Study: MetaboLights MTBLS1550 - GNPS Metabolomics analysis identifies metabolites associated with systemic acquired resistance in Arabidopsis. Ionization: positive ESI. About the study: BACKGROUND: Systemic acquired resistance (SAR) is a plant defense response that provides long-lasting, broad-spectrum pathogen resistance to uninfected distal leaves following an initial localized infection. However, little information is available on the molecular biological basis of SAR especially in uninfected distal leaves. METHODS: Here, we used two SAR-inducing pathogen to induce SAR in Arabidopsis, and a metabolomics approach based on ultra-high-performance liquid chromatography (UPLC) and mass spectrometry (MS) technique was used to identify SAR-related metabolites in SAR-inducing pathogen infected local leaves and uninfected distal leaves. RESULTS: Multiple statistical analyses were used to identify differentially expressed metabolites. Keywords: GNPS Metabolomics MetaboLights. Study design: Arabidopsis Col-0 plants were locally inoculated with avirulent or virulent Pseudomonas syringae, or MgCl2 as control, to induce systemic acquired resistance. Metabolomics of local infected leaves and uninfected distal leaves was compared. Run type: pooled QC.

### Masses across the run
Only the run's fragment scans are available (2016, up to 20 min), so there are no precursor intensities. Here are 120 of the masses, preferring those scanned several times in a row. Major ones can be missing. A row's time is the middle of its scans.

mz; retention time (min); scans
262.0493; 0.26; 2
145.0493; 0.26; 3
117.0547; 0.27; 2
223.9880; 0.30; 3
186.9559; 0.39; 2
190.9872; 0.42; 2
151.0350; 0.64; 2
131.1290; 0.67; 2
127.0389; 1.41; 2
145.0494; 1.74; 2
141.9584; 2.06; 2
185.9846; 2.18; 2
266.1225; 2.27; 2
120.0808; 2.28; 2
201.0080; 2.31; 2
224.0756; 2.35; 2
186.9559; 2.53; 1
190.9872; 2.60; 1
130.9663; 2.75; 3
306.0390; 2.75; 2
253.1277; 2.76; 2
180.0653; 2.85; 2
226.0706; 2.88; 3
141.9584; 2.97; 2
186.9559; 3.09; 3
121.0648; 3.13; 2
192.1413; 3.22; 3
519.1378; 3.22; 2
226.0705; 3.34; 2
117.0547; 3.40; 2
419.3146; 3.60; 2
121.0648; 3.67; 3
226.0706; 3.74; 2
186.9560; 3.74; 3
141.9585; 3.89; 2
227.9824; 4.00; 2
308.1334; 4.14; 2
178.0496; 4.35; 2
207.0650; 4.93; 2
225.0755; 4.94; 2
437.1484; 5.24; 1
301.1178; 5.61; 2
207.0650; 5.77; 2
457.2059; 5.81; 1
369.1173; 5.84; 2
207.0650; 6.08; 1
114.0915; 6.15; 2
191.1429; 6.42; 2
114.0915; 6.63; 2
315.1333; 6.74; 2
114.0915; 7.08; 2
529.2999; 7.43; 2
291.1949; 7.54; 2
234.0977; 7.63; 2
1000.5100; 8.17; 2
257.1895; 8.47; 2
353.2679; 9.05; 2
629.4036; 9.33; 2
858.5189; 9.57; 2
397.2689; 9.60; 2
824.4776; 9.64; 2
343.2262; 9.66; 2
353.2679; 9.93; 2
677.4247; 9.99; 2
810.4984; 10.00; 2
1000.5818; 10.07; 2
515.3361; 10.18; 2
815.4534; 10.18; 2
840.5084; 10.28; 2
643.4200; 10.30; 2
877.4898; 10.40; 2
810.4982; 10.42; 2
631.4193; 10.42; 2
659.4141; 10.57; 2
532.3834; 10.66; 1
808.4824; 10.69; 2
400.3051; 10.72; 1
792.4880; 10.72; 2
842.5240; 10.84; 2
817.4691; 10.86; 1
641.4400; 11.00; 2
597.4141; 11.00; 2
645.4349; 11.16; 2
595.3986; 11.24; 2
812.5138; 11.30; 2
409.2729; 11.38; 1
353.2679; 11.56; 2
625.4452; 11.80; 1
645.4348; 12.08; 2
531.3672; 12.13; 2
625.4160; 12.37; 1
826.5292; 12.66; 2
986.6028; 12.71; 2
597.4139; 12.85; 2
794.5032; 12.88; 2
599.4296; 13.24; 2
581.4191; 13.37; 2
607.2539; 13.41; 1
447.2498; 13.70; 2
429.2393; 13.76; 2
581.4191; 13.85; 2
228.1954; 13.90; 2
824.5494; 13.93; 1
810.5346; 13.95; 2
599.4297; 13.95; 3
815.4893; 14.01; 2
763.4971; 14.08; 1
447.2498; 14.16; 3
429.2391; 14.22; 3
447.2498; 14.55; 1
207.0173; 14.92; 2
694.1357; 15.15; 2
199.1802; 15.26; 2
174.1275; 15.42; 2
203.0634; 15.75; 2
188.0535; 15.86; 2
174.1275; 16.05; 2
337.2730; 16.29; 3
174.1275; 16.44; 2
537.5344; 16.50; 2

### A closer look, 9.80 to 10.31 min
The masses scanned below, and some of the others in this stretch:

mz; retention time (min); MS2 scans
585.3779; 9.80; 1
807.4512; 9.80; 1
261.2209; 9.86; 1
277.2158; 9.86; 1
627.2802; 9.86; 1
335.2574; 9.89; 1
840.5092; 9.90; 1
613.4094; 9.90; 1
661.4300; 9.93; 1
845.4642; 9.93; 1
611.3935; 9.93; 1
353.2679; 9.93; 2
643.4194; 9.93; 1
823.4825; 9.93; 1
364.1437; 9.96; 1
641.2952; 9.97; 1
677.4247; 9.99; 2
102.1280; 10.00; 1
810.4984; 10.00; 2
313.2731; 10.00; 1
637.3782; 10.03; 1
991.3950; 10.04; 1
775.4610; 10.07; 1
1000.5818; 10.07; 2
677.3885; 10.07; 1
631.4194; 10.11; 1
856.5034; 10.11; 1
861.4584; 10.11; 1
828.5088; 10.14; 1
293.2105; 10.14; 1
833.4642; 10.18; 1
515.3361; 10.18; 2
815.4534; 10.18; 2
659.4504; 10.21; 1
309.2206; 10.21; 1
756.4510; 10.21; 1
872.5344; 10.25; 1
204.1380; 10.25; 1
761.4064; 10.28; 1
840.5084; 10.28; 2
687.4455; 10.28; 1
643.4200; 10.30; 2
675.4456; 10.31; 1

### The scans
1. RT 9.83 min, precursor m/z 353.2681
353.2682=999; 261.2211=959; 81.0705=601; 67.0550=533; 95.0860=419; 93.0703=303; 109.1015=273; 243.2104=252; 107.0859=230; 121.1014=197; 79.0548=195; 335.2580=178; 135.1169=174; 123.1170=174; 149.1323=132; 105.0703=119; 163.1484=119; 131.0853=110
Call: The ion is C21H37O4+. Likely class: Fatty Acyls.
Peak formulas, by exact mass:
67.0550 C5H7+
79.0548 C6H7+
81.0705 C6H9+
93.0703 C7H9+
95.0860 C7H11+
105.0703 C8H9+
107.0859 C8H11+
109.1015 C8H13+
121.1014 C9H13+
123.1170 C9H15+
131.0853 C10H11+
135.1169 C10H15+
149.1323 C11H17+
163.1484 C12H19+
243.2104 C18H27+
261.2211 C18H29O+ (loss of C3H8O3)
335.2580 C21H35O3+ (loss of H2O)
353.2682 precursor

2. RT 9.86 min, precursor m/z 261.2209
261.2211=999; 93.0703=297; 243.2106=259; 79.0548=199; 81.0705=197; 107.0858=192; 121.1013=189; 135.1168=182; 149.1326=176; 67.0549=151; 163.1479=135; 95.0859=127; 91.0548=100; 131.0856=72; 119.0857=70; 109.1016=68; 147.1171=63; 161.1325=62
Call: The ion is C18H29O+.
Peak formulas, by exact mass:
67.0549 C5H7+
79.0548 C6H7+
81.0705 C6H9+
91.0548 C7H7+
93.0703 C7H9+
95.0859 C7H11+
107.0858 C8H11+
109.1016 C8H13+
119.0857 C9H11+
121.1013 C9H13+
131.0856 C10H11+
135.1168 C10H15+
147.1171 C11H15+
149.1326 C11H17+
161.1325 C12H17+
163.1479 C12H19+ (loss of C6H10O)
243.2106 C18H27+ (loss of H2O)
261.2211 precursor

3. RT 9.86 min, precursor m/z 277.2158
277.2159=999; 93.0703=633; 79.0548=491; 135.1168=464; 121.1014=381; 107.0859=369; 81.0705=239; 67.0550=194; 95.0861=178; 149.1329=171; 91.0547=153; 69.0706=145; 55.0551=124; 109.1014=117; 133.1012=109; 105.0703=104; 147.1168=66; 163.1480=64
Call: The ion is C18H29O2+.
Peak formulas, by exact mass:
55.0551 C4H7+
67.0550 C5H7+
69.0706 C5H9+
79.0548 C6H7+
81.0705 C6H9+
91.0547 C7H7+
93.0703 C7H9+
95.0861 C7H11+
105.0703 C8H9+
107.0859 C8H11+
109.1014 C8H13+
121.1014 C9H13+
133.1012 C10H13+
135.1168 C10H15+
147.1168 C11H15+
149.1329 C11H17+
163.1480 C12H19+
277.2159 precursor

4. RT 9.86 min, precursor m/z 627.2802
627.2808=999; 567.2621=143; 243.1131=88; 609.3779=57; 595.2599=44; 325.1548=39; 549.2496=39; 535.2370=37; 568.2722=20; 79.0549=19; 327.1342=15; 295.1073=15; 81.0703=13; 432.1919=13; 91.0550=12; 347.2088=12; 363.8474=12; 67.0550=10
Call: Likely formula C35H38N4O7 ([M+H]+, ion C35H39N4O7+). Likely class: Tetrapyrroles and derivatives.
Candidates for C35H38N4O7 [M+H]+, with the chance of each:
CCC1c2cc3[nH]c4c(c3C)C(=O)C(O)(C(=O)OC)c4c3nc(cc4[nH]c(cc(n2)C1C)c(C(C)=O)c4C)C(C)C3CCC(=O)O: 0.24
C=CC1=C(C)C(=CC2=NC(=C3c4[nH]c(Cc5[nH]c(C=O)c(C)c5CC)c(C)c4C(=O)C3C(=O)OC)C(CCC(=O)O)C2C)NC1=O: 0.07
not listed: 0.69
Peak formulas, by exact mass:
67.0550 C5H7+
79.0549 C6H7+
81.0703 C6H9+
91.0550 C7H7+
243.1131 C14H15N2O2+
295.1073 C17H15N2O3+
325.1548 C19H21N2O3+
327.1342 C18H19N2O4+
347.2088 C18H27N4O3+
432.1919 C25H26N3O4+
535.2370 C34H33NO5+•
549.2496 C33H33N4O4+ (loss of C2H6O3)
567.2621 C33H35N4O5+ (loss of C2H4O2)
627.2808 precursor

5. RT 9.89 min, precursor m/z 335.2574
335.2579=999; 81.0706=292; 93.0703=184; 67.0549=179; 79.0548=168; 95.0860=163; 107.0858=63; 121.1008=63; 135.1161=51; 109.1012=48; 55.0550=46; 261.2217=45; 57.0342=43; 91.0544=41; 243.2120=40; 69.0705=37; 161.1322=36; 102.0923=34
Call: Tentatively the lipid MG 18:3 (C21H36O4, [M+H-H2O]+).
Peak formulas, by exact mass:
55.0550 C4H7+
57.0342 C3H5O+
67.0549 C5H7+
69.0705 C5H9+
79.0548 C6H7+
81.0706 C6H9+
91.0544 C7H7+
93.0703 C7H9+
95.0860 C7H11+
107.0858 C8H11+
109.1012 C8H13+
121.1008 C9H13+
135.1161 C10H15+
161.1322 C12H17+
243.2120 C18H27+ (loss of C3H8O3)
261.2217 C18H29O+ (loss of C3H6O2)
335.2579 precursor

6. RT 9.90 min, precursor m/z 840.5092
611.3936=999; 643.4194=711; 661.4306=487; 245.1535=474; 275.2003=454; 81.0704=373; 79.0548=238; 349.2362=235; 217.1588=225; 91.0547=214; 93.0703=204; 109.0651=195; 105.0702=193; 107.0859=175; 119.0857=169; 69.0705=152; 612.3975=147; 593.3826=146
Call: Likely formula C44H70O14 ([M+NH4]+, ion C44H74NO14+).
Peak formulas, by exact mass:
69.0705 C5H9+
79.0548 C6H7+
81.0704 C6H9+
91.0547 C7H7+
93.0703 C7H9+
105.0702 C8H9+
107.0859 C8H11+
109.0651 C7H9O+
119.0857 C9H11+
217.1588 C15H21O+
245.1535 C16H21O2+
275.2003 C18H27O2+
643.4194 C38H59O8+
661.4306 C38H61O9+

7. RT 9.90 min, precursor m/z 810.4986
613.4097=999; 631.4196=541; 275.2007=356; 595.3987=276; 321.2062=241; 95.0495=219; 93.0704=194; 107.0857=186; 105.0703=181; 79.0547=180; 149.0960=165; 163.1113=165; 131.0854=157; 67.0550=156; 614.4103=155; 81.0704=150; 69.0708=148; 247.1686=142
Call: Likely formula C43H68O13 ([M+NH4]+, ion C43H72NO13+).
Peak formulas, by exact mass:
67.0550 C5H7+
69.0708 C5H9+
79.0547 C6H7+
81.0704 C6H9+
93.0704 C7H9+
95.0495 C6H7O+
105.0703 C8H9+
107.0857 C8H11+
131.0854 C10H11+
149.0960 C10H13O+
163.1113 C11H15O+
275.2007 C18H27O2+
321.2062 C19H29O4+
613.4097 C37H57O7+
631.4196 C37H59O8+

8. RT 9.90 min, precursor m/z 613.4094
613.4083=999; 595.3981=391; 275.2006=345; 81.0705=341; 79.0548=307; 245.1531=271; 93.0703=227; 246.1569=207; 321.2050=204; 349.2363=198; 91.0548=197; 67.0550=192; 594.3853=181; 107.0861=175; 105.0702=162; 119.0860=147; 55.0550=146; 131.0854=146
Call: Best ion formula, uncertain: C37H57O7+. Another ion of the same compound would help confirm this.
Peak formulas, by exact mass:
55.0550 C4H7+
67.0550 C5H7+
79.0548 C6H7+
81.0705 C6H9+
91.0548 C7H7+
93.0703 C7H9+
105.0702 C8H9+
107.0861 C8H11+
119.0860 C9H11+
131.0854 C10H11+
245.1531 C16H21O2+
275.2006 C18H27O2+
613.4083 precursor

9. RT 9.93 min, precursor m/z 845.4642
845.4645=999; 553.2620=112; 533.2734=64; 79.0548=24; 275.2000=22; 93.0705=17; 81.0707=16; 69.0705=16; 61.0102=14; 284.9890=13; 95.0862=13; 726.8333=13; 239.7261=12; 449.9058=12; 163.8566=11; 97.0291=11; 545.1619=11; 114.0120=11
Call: Appears at about the same time as scan 6, and together they fit one molecule, C44H70O14, as [M+NH4]+ there and [M+Na]+ here. That would make the ion C44H70NaO14+.
Peak formulas, by exact mass:
69.0705 C5H9+
79.0548 C6H7+
81.0707 C6H9+
93.0705 C7H9+
95.0862 C7H11+
97.0291 C5H5O2+
275.2000 C18H27O2+
533.2734 C27H42NaO9+
553.2620 C26H42NaO11+
845.4645 precursor

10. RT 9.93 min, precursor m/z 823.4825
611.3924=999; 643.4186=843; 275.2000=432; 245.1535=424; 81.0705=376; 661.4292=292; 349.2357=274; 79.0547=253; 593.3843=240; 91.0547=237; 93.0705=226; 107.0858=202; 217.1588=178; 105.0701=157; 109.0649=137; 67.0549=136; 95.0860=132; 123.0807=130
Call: Elutes with scan 6, and the two masses fit one molecule, C44H70O14, as [M+NH4]+ there and [M+H]+ here. So this ion is probably C44H71O14+.
Peak formulas, by exact mass:
67.0549 C5H7+
79.0547 C6H7+
81.0705 C6H9+
91.0547 C7H7+
93.0705 C7H9+
95.0860 C7H11+
105.0701 C8H9+
107.0858 C8H11+
109.0649 C7H9O+
123.0807 C8H11O+
217.1588 C15H21O+
245.1535 C16H21O2+
275.2000 C18H27O2+

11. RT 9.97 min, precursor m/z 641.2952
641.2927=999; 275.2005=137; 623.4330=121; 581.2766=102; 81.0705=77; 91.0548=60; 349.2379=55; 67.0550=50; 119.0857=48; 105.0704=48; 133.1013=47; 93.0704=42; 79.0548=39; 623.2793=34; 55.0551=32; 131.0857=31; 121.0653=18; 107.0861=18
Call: Mass differences fit C2H4O2 to 581.2766. Fragments with one fitting formula: 133.1013 C10H13+, 131.0857 C10H11+, 121.0653 C8H9O+, 119.0857 C9H11+, 107.0861 C8H11+, 105.0704 C8H9+, 93.0704 C7H9+, 91.0548 C7H7+, 81.0705 C6H9+, 79.0548 C6H7+. Often a marker: 91.0548 (benzyl or tropylium); isomers are possible. No confident formula. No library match.

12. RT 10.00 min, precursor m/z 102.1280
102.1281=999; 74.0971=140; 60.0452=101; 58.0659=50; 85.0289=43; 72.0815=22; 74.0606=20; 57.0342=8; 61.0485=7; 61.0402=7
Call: Likely Triethylamine, CCN(CC)CC (C6H15N, [M+H]+).
Candidates for C6H15N [M+H]+, with the chance of each:
Triethylamine, CCN(CC)CC: 0.81
not listed: 0.19
Peak formulas, by exact mass:
58.0659 C3H8N+ (loss of C3H8)
72.0815 C4H10N+ (loss of C2H6)
74.0971 C4H12N+ (loss of C2H4)
102.1281 precursor

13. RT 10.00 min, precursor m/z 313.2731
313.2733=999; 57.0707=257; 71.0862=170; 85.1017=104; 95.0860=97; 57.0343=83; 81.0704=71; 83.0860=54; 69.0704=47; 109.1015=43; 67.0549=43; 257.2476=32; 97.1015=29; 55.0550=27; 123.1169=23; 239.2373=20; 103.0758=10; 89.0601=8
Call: [M+H-H2O]+ of MG 16:0, C19H38O4.
Peak formulas, by exact mass:
55.0550 C4H7+
57.0343 C3H5O+
57.0707 C4H9+
67.0549 C5H7+
69.0704 C5H9+
71.0862 C5H11+
81.0704 C6H9+
83.0860 C6H11+
85.1017 C6H13+
95.0860 C7H11+
97.1015 C7H13+
109.1015 C8H13+
123.1169 C9H15+
239.2373 C16H31O+ (loss of C3H6O2)
257.2476 C16H33O2+ (loss of C3H4O)
313.2733 precursor

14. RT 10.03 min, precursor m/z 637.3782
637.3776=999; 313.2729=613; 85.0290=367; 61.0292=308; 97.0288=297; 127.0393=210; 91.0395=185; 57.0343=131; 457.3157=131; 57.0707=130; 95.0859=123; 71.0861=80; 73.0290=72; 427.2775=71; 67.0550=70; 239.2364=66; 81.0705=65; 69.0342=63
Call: The ion is C31H57O13+.
Peak formulas, by exact mass:
57.0343 C3H5O+
57.0707 C4H9+
61.0292 C2H5O2+
67.0550 C5H7+
69.0342 C4H5O+
71.0861 C5H11+
73.0290 C3H5O2+
81.0705 C6H9+
85.0290 C4H5O2+
91.0395 C3H7O3+
95.0859 C7H11+
97.0288 C5H5O2+
127.0393 C6H7O3+
239.2364 C16H31O+
457.3157 C25H45O7+
637.3776 precursor

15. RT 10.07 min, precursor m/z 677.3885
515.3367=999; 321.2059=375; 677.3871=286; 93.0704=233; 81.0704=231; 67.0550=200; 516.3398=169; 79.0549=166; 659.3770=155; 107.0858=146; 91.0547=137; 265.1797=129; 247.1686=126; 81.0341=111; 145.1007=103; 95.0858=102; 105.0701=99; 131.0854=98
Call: Best ion formula, uncertain: C37H57O11+.
Peak formulas, by exact mass:
67.0550 C5H7+
79.0549 C6H7+
81.0341 C5H5O+
81.0704 C6H9+
91.0547 C7H7+
93.0704 C7H9+
95.0858 C7H11+
105.0701 C8H9+
107.0858 C8H11+
131.0854 C10H11+
145.1007 C11H13+
265.1797 C16H25O3+
321.2059 C19H29O4+
515.3367 C31H47O6+
677.3871 precursor

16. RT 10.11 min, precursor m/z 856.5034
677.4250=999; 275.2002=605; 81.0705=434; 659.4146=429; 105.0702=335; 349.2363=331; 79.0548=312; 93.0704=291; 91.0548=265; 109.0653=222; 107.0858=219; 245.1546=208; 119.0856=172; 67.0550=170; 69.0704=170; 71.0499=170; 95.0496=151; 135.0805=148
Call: Fragments with one fitting formula: 135.0805 C9H11O+, 119.0856 C9H11+, 109.0653 C7H9O+, 107.0858 C8H11+, 105.0702 C8H9+, 95.0496 C6H7O+, 93.0704 C7H9+, 91.0548 C7H7+, 81.0705 C6H9+, 79.0548 C6H7+, 69.0704 C5H9+. Often a marker: 91.0548 (benzyl or tropylium); isomers are possible. No confident formula. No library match.

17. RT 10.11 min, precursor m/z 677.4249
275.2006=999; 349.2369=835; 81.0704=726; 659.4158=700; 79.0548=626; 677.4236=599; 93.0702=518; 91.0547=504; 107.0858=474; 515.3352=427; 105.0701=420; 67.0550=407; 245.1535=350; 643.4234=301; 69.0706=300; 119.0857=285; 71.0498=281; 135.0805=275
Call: Best ion formula, uncertain: C38H61O10+.
Peak formulas, by exact mass:
67.0550 C5H7+
69.0706 C5H9+
71.0498 C4H7O+
79.0548 C6H7+
81.0704 C6H9+
91.0547 C7H7+
93.0702 C7H9+
105.0701 C8H9+
107.0858 C8H11+
119.0857 C9H11+
135.0805 C9H11O+
245.1535 C16H21O2+
275.2006 C18H27O2+
349.2369 C21H33O4+
659.4158 C38H59O9+ (loss of H2O)
677.4236 precursor

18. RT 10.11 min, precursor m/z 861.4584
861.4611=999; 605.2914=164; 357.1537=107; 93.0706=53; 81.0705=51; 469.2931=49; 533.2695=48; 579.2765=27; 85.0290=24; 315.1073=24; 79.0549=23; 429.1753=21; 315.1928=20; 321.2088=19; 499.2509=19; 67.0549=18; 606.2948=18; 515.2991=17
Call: Best ion formula, uncertain: C44H70NaO15+.
Peak formulas, by exact mass:
67.0549 C5H7+
79.0549 C6H7+
81.0705 C6H9+
85.0290 C4H5O2+
93.0706 C7H9+
315.1073 C14H19O8+
315.1928 C18H28NaO3+
357.1537 C17H25O8+
429.1753 C20H29O10+
469.2931 C27H42NaO5+
499.2509 C23H40NaO10+
515.2991 C28H44NaO7+
579.2765 C28H44NaO11+
861.4611 precursor

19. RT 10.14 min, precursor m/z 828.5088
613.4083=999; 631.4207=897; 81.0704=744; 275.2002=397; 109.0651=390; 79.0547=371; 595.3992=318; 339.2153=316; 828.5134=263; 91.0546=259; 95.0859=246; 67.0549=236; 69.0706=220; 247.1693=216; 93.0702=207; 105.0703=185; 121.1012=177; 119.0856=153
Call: Best ion formula, uncertain: C43H74NO14+. Another ion of the same compound would help confirm this.
Peak formulas, by exact mass:
67.0549 C5H7+
69.0706 C5H9+
79.0547 C6H7+
81.0704 C6H9+
91.0546 C7H7+
93.0702 C7H9+
95.0859 C7H11+
105.0703 C8H9+
109.0651 C7H9O+
119.0856 C9H11+
121.1012 C9H13+
247.1693 C16H23O2+
275.2002 C18H27O2+
631.4207 C37H59O8+
828.5134 precursor

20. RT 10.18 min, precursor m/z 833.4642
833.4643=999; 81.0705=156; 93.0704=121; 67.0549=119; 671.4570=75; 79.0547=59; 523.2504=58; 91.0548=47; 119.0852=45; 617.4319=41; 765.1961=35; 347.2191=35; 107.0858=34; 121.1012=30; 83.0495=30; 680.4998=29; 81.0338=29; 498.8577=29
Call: Best ion formula, uncertain: C43H70NaO14+.
Peak formulas, by exact mass:
67.0549 C5H7+
79.0547 C6H7+
81.0338 C5H5O+
81.0705 C6H9+
83.0495 C5H7O+
91.0548 C7H7+
93.0704 C7H9+
107.0858 C8H11+
119.0852 C9H11+
121.1012 C9H13+
347.2191 C19H32NaO4+
523.2504 C25H40NaO10+
833.4643 precursor

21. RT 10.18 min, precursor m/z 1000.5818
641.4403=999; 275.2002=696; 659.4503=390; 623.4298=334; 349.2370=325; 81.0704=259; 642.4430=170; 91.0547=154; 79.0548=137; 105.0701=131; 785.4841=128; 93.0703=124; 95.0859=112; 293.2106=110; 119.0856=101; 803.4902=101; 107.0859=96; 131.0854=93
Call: Best ion formula, uncertain: C51H86NO18+.
Peak formulas, by exact mass:
79.0548 C6H7+
81.0704 C6H9+
91.0547 C7H7+
93.0703 C7H9+
95.0859 C7H11+
105.0701 C8H9+
107.0859 C8H11+
119.0856 C9H11+
131.0854 C10H11+
275.2002 C18H27O2+
293.2106 C18H29O3+
349.2370 C21H33O4+
623.4298 C39H59O6+
641.4403 C39H61O7+

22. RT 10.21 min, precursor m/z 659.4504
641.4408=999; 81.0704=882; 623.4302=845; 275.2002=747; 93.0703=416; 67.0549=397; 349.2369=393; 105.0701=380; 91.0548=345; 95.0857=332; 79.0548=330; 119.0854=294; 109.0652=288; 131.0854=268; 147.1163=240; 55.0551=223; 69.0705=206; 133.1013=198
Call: Best ion formula, uncertain: C39H63O8+.
Peak formulas, by exact mass:
55.0551 C4H7+
67.0549 C5H7+
69.0705 C5H9+
79.0548 C6H7+
81.0704 C6H9+
91.0548 C7H7+
93.0703 C7H9+
95.0857 C7H11+
105.0701 C8H9+
109.0652 C7H9O+
119.0854 C9H11+
131.0854 C10H11+
133.1013 C10H13+
147.1163 C11H15+
275.2002 C18H27O2+
349.2369 C21H33O4+
623.4302 C39H59O6+ (loss of 2 H2O)
641.4408 C39H61O7+ (loss of H2O)

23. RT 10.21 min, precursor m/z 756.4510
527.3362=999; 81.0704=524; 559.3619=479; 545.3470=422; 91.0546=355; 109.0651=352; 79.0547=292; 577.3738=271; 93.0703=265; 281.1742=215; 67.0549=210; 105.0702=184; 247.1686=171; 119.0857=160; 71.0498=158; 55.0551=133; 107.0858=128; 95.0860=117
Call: Best ion formula, uncertain: C39H66NO13+.
Peak formulas, by exact mass:
55.0551 C4H7+
67.0549 C5H7+
71.0498 C4H7O+
79.0547 C6H7+
81.0704 C6H9+
91.0546 C7H7+
93.0703 C7H9+
95.0860 C7H11+
105.0702 C8H9+
107.0858 C8H11+
109.0651 C7H9O+
119.0857 C9H11+
247.1686 C16H23O2+
281.1742 C16H25O4+
545.3470 C32H49O7+
559.3619 C33H51O7+
577.3738 C33H53O8+

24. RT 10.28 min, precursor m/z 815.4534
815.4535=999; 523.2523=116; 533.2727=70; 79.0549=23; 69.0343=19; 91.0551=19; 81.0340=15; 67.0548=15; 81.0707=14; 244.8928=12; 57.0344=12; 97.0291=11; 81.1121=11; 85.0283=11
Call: Best ion formula, uncertain: C43H68NaO13+.
Peak formulas, by exact mass:
57.0344 C3H5O+
67.0548 C5H7+
69.0343 C4H5O+
79.0549 C6H7+
81.0340 C5H5O+
81.0707 C6H9+
85.0283 C4H5O2+
91.0551 C7H7+
97.0291 C5H5O2+
523.2523 C25H40NaO10+
533.2727 C27H42NaO9+
815.4535 precursor

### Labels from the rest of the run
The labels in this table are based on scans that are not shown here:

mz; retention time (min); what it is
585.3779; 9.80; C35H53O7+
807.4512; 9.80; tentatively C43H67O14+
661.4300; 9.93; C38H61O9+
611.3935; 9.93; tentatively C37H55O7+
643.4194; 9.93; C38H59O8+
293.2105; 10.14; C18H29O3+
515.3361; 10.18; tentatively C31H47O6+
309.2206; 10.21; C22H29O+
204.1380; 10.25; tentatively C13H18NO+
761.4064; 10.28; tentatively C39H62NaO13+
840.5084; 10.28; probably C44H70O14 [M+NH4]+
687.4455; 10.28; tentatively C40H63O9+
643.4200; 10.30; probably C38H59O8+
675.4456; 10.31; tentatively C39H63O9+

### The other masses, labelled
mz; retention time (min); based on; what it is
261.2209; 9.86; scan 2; C18H29O+
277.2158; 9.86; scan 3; C18H29O2+
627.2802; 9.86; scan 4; probably C35H38N4O7 [M+H]+
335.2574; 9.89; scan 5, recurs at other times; tentatively MG 18:3, C21H36O4 [M+H-H2O]+ (perhaps background, or a peak's tail)
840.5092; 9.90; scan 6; probably C44H70O14 [M+NH4]+
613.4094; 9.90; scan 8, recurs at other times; tentatively C37H57O7+ (perhaps background, or a peak's tail)
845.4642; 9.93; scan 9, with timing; probably [M+Na]+ of the molecule that gives 840.5092 (C44H70O14)
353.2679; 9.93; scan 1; C21H37O4+
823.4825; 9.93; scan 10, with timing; probably [M+H]+ of the molecule that gives 840.5092 (C44H70O14)
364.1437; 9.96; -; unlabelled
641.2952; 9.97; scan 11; unlabelled
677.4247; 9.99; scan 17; tentatively C38H61O10+
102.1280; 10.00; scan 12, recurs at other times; likely Triethylamine, C6H15N [M+H]+, usually a lab contaminant (perhaps background, or a peak's tail)
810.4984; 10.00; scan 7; probably C43H68O13 [M+NH4]+
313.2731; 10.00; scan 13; MG 16:0, C19H38O4 [M+H-H2O]+
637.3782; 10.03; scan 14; C31H57O13+
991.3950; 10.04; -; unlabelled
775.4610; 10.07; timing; probably [M+H-H2O]+ of the molecule that gives 810.4984 (C43H68O13)
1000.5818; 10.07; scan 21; tentatively C51H86NO18+
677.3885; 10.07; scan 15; tentatively C37H57O11+
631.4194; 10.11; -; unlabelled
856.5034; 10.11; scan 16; unlabelled
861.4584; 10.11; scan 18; tentatively C44H70NaO15+
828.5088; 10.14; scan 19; tentatively C43H74NO14+
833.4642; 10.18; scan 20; tentatively C43H70NaO14+
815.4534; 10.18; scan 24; tentatively C43H68NaO13+
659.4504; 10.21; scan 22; tentatively C39H63O8+
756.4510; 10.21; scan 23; tentatively C39H66NO13+
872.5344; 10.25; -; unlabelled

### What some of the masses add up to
- At 9.90 min, 3 masses probably come from one molecule, C44H70O14: 840.5092 [M+NH4]+, 823.4825 [M+H]+ and 845.4642 [M+Na]+.
- At 10.00 min, 2 masses probably come from one molecule, C43H68O13: 810.4984 [M+NH4]+ and 775.4610 [M+H-H2O]+.